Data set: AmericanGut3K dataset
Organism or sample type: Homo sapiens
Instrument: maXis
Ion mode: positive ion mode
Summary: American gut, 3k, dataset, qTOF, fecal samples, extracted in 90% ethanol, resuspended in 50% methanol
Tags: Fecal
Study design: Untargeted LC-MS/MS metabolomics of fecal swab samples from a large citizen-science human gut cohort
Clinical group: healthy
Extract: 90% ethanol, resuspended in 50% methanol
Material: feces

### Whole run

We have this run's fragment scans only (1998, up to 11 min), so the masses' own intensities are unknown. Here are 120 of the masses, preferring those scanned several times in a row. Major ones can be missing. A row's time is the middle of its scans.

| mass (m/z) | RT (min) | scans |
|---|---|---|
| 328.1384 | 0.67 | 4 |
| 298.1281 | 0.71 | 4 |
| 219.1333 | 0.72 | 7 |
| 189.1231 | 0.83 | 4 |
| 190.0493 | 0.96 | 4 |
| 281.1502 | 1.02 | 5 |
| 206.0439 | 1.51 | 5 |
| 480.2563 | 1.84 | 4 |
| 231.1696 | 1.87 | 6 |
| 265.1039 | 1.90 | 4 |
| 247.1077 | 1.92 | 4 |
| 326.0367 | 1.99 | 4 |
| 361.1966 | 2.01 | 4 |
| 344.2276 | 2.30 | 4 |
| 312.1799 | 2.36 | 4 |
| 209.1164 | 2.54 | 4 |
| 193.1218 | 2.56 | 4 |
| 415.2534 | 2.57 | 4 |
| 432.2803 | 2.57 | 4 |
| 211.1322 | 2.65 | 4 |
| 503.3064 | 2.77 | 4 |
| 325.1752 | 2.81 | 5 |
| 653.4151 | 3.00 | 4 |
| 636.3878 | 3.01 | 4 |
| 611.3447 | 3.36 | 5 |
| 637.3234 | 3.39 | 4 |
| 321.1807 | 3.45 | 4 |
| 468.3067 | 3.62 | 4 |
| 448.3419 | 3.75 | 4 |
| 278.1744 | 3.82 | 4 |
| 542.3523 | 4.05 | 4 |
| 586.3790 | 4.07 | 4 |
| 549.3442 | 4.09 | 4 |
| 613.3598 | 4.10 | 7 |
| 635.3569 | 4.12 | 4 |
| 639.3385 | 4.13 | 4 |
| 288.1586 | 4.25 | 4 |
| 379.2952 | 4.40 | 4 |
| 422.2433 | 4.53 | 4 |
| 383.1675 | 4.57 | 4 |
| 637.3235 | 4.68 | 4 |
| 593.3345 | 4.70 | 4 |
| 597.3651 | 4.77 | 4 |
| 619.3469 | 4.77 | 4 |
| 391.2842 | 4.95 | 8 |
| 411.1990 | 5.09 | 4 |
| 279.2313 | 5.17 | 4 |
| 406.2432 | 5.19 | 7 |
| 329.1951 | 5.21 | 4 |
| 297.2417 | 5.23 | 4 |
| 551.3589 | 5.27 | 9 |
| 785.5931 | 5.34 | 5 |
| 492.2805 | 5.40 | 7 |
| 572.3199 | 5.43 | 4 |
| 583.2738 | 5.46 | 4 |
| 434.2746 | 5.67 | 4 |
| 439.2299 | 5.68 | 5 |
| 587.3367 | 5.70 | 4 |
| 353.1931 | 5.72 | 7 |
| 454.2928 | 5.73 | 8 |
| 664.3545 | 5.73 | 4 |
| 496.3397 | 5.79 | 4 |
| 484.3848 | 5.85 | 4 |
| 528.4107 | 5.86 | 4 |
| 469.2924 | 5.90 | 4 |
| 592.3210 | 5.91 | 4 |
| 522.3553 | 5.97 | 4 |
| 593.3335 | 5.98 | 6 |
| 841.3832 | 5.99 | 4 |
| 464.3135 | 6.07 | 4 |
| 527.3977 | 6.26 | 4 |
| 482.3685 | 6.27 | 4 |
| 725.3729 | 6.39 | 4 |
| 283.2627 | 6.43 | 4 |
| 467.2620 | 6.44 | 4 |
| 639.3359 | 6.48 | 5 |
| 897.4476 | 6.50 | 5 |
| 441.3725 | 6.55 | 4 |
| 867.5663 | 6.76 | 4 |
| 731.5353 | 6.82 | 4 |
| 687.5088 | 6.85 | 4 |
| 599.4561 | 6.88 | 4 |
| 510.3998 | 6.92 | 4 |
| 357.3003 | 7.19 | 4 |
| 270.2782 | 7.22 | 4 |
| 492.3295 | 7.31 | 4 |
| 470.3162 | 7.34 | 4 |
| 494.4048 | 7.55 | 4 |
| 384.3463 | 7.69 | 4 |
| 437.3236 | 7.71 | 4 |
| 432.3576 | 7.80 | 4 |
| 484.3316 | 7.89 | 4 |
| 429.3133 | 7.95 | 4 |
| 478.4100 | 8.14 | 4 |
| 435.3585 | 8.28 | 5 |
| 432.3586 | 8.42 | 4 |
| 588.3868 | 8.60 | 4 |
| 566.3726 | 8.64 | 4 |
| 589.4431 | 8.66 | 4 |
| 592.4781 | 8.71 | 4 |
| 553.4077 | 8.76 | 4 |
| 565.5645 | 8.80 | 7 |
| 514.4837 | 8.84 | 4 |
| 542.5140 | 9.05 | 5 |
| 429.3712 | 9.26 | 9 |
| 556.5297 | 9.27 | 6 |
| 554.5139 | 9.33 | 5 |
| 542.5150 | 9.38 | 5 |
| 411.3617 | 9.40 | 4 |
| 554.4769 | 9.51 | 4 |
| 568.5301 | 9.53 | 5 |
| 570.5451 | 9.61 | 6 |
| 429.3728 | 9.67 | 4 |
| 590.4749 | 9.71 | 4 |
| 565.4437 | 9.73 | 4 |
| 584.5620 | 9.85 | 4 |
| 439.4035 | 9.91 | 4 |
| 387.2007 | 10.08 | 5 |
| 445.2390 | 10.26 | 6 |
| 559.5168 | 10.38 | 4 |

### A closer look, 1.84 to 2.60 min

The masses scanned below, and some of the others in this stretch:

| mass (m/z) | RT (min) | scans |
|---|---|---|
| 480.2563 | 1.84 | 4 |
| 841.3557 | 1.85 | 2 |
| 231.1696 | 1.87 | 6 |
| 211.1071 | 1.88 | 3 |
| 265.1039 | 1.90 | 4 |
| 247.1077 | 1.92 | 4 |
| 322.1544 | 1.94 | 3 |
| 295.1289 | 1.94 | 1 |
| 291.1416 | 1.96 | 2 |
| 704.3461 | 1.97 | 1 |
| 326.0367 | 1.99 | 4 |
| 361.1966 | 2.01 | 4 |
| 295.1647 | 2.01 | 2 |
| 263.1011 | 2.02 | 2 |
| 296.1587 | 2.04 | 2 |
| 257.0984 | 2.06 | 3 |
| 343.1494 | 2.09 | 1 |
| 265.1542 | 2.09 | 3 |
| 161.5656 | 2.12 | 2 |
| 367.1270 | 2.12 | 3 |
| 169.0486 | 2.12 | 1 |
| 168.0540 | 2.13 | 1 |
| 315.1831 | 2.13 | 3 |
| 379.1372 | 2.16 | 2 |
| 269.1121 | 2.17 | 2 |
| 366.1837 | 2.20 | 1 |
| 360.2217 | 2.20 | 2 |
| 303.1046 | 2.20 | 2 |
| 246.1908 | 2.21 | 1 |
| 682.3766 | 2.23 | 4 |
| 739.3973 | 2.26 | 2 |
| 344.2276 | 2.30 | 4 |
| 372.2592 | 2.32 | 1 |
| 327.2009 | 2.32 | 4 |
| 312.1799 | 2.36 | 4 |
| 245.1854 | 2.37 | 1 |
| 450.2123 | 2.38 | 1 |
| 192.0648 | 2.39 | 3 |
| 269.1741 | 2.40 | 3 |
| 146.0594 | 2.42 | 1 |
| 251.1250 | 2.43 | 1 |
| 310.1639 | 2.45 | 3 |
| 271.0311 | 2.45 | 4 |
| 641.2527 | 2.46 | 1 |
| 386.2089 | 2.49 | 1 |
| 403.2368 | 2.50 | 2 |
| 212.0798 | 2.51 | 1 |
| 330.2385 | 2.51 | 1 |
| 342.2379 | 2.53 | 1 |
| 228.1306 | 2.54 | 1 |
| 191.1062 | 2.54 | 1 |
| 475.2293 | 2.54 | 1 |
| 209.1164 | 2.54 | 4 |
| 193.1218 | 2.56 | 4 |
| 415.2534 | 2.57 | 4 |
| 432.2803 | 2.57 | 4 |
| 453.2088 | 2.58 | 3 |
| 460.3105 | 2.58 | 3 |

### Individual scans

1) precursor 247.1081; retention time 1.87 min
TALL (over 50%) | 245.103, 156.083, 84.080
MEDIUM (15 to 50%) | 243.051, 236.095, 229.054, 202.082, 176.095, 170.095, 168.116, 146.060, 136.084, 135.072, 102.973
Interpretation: Tentative composition C13H15N2O3+.

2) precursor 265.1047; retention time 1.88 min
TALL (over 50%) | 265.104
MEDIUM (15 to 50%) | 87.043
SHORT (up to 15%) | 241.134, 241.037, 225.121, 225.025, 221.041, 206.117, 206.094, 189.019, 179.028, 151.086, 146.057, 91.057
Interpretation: Tentative composition C12H18NaO5+. This ion alone may not settle the call.

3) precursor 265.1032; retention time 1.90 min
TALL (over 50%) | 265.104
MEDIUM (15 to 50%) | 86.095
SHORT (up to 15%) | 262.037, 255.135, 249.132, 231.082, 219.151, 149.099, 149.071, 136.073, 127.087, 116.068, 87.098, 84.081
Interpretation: Fragments with one fitting formula: 86.095 C5H12N+. Commonly read as 86.095 (leucine or isoleucine immonium), though other structures fit.

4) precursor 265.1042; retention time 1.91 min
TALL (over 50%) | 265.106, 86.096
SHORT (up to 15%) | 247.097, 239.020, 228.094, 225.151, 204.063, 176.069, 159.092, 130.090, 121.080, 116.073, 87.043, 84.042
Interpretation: Fragments with one fitting formula: 87.043 C4H7O2+, 86.096 C5H12N+. Commonly read as 86.096 (leucine or isoleucine immonium), though other structures fit.

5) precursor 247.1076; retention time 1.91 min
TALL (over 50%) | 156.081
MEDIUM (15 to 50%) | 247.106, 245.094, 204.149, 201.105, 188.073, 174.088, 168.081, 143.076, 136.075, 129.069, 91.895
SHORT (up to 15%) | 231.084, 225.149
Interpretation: Ion C13H15N2O3+, likely [M+H]+ of C13H14N2O3; structure open.

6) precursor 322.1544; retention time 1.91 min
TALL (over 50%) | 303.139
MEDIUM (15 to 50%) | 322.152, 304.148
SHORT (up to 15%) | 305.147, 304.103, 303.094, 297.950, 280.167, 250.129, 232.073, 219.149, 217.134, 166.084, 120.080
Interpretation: Tentative composition C19H20N3O2+.

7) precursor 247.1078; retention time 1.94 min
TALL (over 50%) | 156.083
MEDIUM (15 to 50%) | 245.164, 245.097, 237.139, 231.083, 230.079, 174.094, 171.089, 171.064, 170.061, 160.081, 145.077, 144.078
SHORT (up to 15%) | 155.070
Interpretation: Tentative composition C13H15N2O3+. Some main peaks are unassigned, so the spectrum may be mixed.

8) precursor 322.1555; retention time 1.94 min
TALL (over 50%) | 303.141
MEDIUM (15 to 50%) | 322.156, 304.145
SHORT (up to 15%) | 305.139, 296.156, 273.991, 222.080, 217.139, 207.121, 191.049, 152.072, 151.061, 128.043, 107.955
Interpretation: Tentative composition C19H20N3O2+. A better scan would help confirm this.

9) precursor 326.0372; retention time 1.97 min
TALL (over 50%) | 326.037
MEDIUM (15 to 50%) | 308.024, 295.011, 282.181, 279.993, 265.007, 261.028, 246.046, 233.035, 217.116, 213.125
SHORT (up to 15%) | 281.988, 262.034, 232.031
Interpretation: Tentative composition C11H12N5O3S2+.

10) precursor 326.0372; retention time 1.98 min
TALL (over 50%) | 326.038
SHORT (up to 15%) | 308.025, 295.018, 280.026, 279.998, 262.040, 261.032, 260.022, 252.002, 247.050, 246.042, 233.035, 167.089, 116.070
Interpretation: Tentative composition C11H12N5O3S2+.

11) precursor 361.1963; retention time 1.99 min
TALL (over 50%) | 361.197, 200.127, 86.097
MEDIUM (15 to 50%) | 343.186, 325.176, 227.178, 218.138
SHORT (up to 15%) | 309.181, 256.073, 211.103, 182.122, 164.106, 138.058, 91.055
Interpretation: Tentative composition C16H29N2O7+. A better scan would help confirm this. Estimated probability 0.67.
Peak assignments: m/z 86.097 C5H12N+; m/z 164.106 C10H14NO+ (C6H15NO6 lost); m/z 200.127 C10H18NO3+ (C6H11NO4 lost); m/z 218.138 C10H20NO4+ (C6H9NO3 lost); m/z 325.176 C16H25N2O5+ (2 H2O lost); m/z 343.186 C16H27N2O6+ (H2O lost); m/z 361.197 precursor

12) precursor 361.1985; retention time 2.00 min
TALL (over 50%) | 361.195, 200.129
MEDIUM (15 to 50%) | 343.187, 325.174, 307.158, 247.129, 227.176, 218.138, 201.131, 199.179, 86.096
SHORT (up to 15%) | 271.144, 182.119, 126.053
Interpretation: Tentative composition C16H29N2O7+. A better scan would help confirm this. Estimated probability 0.62.
Peak assignments: m/z 86.096 C5H12N+; m/z 199.179 C11H23N2O+ (C5H6O6 lost); m/z 200.129 C13H16N2+•; m/z 218.138 C10H20NO4+ (C6H9NO3 lost); m/z 247.129 C10H19N2O5+ (C6H10O2 lost); m/z 271.144 C16H19N2O2+; m/z 325.174 C16H25N2O5+ (2 H2O lost); m/z 343.187 C16H27N2O6+ (H2O lost); m/z 361.195 precursor

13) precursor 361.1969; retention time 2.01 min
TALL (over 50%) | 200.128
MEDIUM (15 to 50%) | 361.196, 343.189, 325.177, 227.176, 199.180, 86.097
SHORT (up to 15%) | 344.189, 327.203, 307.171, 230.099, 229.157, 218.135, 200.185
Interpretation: Tentative composition C16H29N2O7+. A better scan would help confirm this. Estimated probability 0.65.
Peak assignments: m/z 86.097 C5H12N+; m/z 199.180 C11H23N2O+ (C5H6O6 lost); m/z 200.128 C10H18NO3+ (C6H11NO4 lost); m/z 227.176 C12H23N2O2+ (C4H6O5 lost); m/z 361.196 precursor

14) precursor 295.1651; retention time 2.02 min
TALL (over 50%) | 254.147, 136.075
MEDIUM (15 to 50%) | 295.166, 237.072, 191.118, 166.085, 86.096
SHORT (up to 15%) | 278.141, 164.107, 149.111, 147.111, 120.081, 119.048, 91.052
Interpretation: Tentatively H-Tyr-Leu-OH, CC(C)CC(NC(=O)C(N)Cc1ccc(O)cc1)C(=O)O or a related isomer (C15H22N2O4, [M+H]+). Estimated probability 0.58. Class: Carboxylic acids and derivatives.
Structure candidates for C15H22N2O4 [M+H]+, most likely first: 10% H-Tyr-Leu-OH, CC(C)CC(NC(=O)C(N)Cc1ccc(O)cc1)C(=O)O; 5% H-Leu-Tyr-OH, CC(C)CC(N)C(=O)NC(Cc1ccc(O)cc1)C(=O)O; 3% CCCCC(NC(=O)C(N)Cc1ccc(O)cc1)C(=O)O; 3% H-Tyr-Ile-OH, CCC(C)C(NC(=O)C(N)Cc1ccc(O)cc1)C(=O)O; 79% none of these
Peak assignments: m/z 86.096 C5H12N+; m/z 119.048 C8H7O+ (C7H16N2O3 lost); m/z 120.081 C8H10N+ (C7H13NO4 lost); m/z 136.075 C8H10NO+ (C7H13NO3 lost); m/z 147.111 C6H15N2O2+ (C9H8O2 lost); m/z 164.107 C10H14NO+ (C5H9NO3 lost); m/z 166.085 C9H12NO2+ (C6H11NO2 lost); m/z 191.118 C11H15N2O+ (C4H8O3 lost); m/z 295.166 precursor

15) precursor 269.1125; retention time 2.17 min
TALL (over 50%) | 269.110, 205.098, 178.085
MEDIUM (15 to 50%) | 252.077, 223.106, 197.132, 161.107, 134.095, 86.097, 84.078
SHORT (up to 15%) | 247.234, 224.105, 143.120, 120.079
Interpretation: Tentative composition C12H17N2O5+. A better scan would help confirm this.

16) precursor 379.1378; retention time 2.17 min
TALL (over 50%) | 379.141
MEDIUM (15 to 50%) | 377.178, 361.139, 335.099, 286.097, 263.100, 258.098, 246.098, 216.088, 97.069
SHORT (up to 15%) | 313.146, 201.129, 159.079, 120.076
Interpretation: Not annotated.

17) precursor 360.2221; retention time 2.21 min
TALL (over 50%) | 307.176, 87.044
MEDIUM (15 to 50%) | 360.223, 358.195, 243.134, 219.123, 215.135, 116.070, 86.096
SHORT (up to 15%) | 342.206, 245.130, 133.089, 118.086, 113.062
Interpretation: Fragments with one fitting formula: 118.086 C5H12NO2+, 116.070 C5H10NO2+, 87.044 C4H7O2+, 86.096 C5H12N+. Commonly read as 86.096 (leucine or isoleucine immonium), though other structures fit.

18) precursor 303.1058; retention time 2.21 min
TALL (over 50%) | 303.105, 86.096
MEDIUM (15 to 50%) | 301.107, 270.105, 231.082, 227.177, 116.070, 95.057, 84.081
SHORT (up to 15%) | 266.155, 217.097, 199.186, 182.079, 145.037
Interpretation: Tentative composition C12H16N4NaO4+.

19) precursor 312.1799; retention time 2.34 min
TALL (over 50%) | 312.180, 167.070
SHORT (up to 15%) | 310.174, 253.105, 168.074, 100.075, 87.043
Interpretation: Ion C16H26NO5+, likely [M]+ of C16H26NO5; structure open. Estimated probability 0.74.
Peak assignments: m/z 87.043 C4H7O2+; m/z 167.070 C9H11O3+ (C7H15NO2 lost); m/z 253.105 C13H17O5+ (C3H9N lost); m/z 312.180 precursor

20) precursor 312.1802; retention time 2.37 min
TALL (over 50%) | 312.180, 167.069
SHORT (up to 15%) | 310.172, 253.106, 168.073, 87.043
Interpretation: Ion C16H26NO5+, likely [M]+ of C16H26NO5; structure open. Estimated probability 0.75.
Peak assignments: m/z 87.043 C4H7O2+; m/z 167.069 C9H11O3+ (C7H15NO2 lost); m/z 253.106 C13H17O5+ (C3H9N lost)

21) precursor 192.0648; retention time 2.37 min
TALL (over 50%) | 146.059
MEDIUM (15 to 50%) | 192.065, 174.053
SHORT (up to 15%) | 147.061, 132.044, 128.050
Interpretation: Likely (2-oxo-2,3-dihydro-1H-indol-3-yl)acetic acid, O=C(O)CC1C(O)=Nc2ccccc21 (C10H9NO3, [M+H]+). Estimated probability 0.78. Class: Indoles and derivatives.
Structure candidates for C10H9NO3 [M+H]+, most likely first: 78% (2-oxo-2,3-dihydro-1H-indol-3-yl)acetic acid, O=C(O)CC1C(O)=Nc2ccccc21; 3% 4-hydroxy-1,2-dihydroquinoline-2-carboxylic acid, O=C(O)C1C=C(O)c2ccccc2N1; 19% none of these
Peak assignments: m/z 128.050 C9H6N+ (CH2O2 + H2O lost); m/z 146.059 C9H8NO+ (CH2O2 lost); m/z 192.065 precursor

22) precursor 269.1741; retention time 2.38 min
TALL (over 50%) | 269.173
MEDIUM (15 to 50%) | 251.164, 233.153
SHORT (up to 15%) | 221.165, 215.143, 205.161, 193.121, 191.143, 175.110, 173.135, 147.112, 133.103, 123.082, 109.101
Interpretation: The ion is C15H25O4+.

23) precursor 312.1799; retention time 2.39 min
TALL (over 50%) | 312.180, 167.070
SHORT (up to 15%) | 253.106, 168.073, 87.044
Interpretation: Ion C16H26NO5+, likely [M]+ of C16H26NO5; structure open. Estimated probability 0.75.
Peak assignments: m/z 87.044 C4H7O2+; m/z 167.070 C9H11O3+ (C7H15NO2 lost); m/z 253.106 C13H17O5+ (C3H9N lost); m/z 312.180 precursor

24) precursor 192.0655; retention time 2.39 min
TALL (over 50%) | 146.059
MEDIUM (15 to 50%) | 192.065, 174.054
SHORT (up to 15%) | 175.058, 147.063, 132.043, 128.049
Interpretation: Likely (2-oxo-2,3-dihydro-1H-indol-3-yl)acetic acid, O=C(O)CC1C(O)=Nc2ccccc21 (C10H9NO3, [M+H]+). Estimated probability 0.78. Class: Indoles and derivatives.
Structure candidates for C10H9NO3 [M+H]+, most likely first: 78% (2-oxo-2,3-dihydro-1H-indol-3-yl)acetic acid, O=C(O)CC1C(O)=Nc2ccccc21; 3% 4-hydroxy-1,2-dihydroquinoline-2-carboxylic acid, O=C(O)C1C=C(O)c2ccccc2N1; 19% none of these
Peak assignments: m/z 128.049 C9H6N+ (CH2O2 + H2O lost); m/z 132.043 C8H6NO+ (*C1C(O)=Nc2ccccc21); m/z 146.059 C9H8NO+ (CH2O2 lost); m/z 174.054 C10H8NO2+ (H2O lost); m/z 192.065 precursor

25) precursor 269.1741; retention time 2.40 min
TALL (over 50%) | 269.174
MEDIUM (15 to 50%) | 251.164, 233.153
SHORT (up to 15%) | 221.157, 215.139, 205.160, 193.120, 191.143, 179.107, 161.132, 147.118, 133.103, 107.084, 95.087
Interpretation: Ion C15H25O4+, likely [M+H]+ of C15H24O4; structure open. Estimated probability 0.85.
Structure candidates for C15H24O4 [M+H]+, most likely first: 10% Deoxydihydro-artemisinin, CC1CCC2C(C)C(O)OC3OC4(C)CCC1C32O4; 3% CC1CCC2C(C)COC3OC4(C)CCC1C32OO4; 87% none of these
Peak assignments: m/z 107.084 C8H11+ (C7H14O4 lost); m/z 161.132 C12H17+ (C3H8O4 lost); m/z 179.107 C11H15O2+ (C4H10O2 lost); m/z 193.120 C12H17O2+ (C3H8O2 lost); m/z 233.153 C15H21O2+ (2 H2O lost); m/z 251.164 C15H23O3+ (H2O lost); m/z 269.174 precursor

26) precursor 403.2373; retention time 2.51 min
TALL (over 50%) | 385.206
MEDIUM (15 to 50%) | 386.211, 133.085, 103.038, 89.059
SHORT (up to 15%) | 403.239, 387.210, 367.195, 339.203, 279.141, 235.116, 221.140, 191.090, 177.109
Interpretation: Likely magnesium adduct ion: MgC14H36N4O6Na+. Estimated probability 0.73.

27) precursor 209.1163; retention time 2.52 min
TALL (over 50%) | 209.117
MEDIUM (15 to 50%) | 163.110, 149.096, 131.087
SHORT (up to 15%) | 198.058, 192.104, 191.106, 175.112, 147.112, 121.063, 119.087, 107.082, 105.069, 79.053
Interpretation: Losses from the precursor: CH2O2 to 163.110, C2H4O2 to 149.096. Fragments with one fitting formula: 149.096 C10H13O+, 147.112 C6H15N2O2+, 105.069 C8H9+, 79.053 C6H7+.

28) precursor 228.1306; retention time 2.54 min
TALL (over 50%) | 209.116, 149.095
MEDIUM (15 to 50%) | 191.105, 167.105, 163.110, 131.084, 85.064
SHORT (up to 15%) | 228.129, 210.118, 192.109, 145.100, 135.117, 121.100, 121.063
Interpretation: Unknown.

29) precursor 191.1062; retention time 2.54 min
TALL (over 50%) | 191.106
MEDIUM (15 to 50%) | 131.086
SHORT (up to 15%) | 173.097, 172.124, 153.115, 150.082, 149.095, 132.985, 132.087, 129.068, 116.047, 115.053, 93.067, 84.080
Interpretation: Losses from the precursor: C2H2O to 149.095. Fragments with one fitting formula: 131.086 C10H11+, 115.053 C9H7+, 84.080 C5H10N+. Commonly read as 84.080 (lysine or pipecolate immonium), though other structures fit.

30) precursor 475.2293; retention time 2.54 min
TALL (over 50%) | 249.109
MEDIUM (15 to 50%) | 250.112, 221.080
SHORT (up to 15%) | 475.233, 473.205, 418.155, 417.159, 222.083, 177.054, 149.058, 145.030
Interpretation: Tentative composition C24H36NaO8+. Estimated probability 0.82.
Peak assignments: m/z 177.054 C10H9O3+; m/z 221.080 C12H13O4+; m/z 249.109 C12H18NaO4+; m/z 475.233 precursor

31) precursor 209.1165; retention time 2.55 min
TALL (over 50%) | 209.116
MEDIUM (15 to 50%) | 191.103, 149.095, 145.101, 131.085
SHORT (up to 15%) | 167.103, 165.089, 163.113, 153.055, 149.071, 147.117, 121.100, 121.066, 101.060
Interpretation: Losses from the precursor: C2H4O2 to 149.095. Fragments with one fitting formula: 147.117 C11H15+, 145.101 C11H13+, 131.085 C10H11+, 121.100 C9H13+.

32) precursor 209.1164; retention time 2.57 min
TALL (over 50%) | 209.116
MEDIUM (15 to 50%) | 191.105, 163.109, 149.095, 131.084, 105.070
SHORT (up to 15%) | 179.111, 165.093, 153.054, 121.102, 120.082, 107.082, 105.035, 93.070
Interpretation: Losses from the precursor: H2O to 191.105, C4H8 to 153.054, C2H4O2 to 149.095. Fragments with one fitting formula: 153.054 C8H9O3+, 131.084 C10H11+, 121.102 C9H13+, 105.070 C8H9+, 93.070 C7H9+.

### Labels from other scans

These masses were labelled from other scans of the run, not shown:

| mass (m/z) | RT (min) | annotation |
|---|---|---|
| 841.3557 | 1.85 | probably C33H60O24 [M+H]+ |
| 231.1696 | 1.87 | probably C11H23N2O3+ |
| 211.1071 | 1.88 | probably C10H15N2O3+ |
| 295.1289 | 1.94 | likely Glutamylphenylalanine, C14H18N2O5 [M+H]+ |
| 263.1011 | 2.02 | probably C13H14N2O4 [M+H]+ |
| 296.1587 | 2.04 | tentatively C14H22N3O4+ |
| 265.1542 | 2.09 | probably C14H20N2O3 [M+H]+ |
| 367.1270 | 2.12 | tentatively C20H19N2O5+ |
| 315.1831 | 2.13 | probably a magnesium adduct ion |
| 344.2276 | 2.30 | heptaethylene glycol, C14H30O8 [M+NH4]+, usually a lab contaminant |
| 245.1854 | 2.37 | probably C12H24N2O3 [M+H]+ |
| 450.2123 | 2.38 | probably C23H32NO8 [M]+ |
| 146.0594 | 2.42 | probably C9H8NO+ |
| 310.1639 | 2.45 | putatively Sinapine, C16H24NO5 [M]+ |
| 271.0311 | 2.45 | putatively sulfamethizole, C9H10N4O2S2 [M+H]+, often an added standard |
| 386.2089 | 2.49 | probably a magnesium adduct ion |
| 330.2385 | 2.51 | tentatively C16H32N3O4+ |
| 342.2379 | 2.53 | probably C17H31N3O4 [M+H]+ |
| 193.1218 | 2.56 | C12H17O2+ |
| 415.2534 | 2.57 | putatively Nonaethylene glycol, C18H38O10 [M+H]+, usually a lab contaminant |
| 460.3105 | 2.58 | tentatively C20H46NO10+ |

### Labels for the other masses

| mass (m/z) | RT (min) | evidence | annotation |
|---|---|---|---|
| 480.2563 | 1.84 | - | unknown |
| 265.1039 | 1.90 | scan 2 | tentatively C12H18NaO5+ |
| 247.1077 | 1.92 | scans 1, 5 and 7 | probably C13H14N2O3 [M+H]+ |
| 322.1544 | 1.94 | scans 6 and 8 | tentatively C19H20N3O2+ |
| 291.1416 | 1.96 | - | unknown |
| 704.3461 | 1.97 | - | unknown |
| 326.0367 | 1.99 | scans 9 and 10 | tentatively C11H12N5O3S2+ |
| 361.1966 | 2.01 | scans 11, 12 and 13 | tentatively C16H29N2O7+ |
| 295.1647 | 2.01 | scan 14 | tentatively H-Tyr-Leu-OH or an isomer, C15H22N2O4 [M+H]+ |
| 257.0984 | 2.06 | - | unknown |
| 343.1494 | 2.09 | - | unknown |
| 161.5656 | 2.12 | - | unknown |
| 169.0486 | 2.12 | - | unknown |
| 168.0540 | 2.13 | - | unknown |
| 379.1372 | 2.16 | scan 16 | unknown |
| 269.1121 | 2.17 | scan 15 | tentatively C12H17N2O5+ |
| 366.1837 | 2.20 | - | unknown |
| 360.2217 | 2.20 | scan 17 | unknown |
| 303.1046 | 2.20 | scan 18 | tentatively C12H16N4NaO4+ |
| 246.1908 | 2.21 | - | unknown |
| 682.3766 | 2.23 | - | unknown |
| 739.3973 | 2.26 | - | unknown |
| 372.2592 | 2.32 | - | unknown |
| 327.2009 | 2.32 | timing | probably [M+H]+ of the molecule that gives 344.2276 (heptaethylene glycol), usually a lab contaminant |
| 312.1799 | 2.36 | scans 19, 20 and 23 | probably C16H26NO5 [M]+ |
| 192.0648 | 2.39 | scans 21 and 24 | likely (2-oxo-2,3-dihydro-1H-indol-3-yl)acetic acid, C10H9NO3 [M+H]+ |
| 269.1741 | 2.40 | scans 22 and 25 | probably C15H24O4 [M+H]+ |
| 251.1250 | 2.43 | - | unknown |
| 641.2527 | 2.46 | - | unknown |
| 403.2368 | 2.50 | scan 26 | probably a magnesium adduct ion |
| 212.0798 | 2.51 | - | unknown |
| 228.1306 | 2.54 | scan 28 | unknown |
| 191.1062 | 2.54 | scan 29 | unknown |
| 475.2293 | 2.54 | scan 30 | tentatively C24H36NaO8+ |
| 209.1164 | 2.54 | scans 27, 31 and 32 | unknown |
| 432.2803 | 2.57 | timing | probably [M+NH4]+ of the molecule that gives 415.2534 (putatively Nonaethylene glycol), usually a lab contaminant |
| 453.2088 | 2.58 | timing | probably [M+K]+ of the molecule that gives 415.2534 (putatively Nonaethylene glycol), usually a lab contaminant |

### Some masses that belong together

- At 2.30 min, 2 masses probably come from one molecule, heptaethylene glycol (C14H30O8), usually a lab contaminant: 344.2276 [M+NH4]+ and 327.2009 [M+H]+.
- At 2.57 min, 3 masses probably come from one molecule, putatively Nonaethylene glycol (C18H38O10), usually a lab contaminant: 415.2534 [M+H]+, 432.2803 [M+NH4]+ and 453.2088 [M+K]+.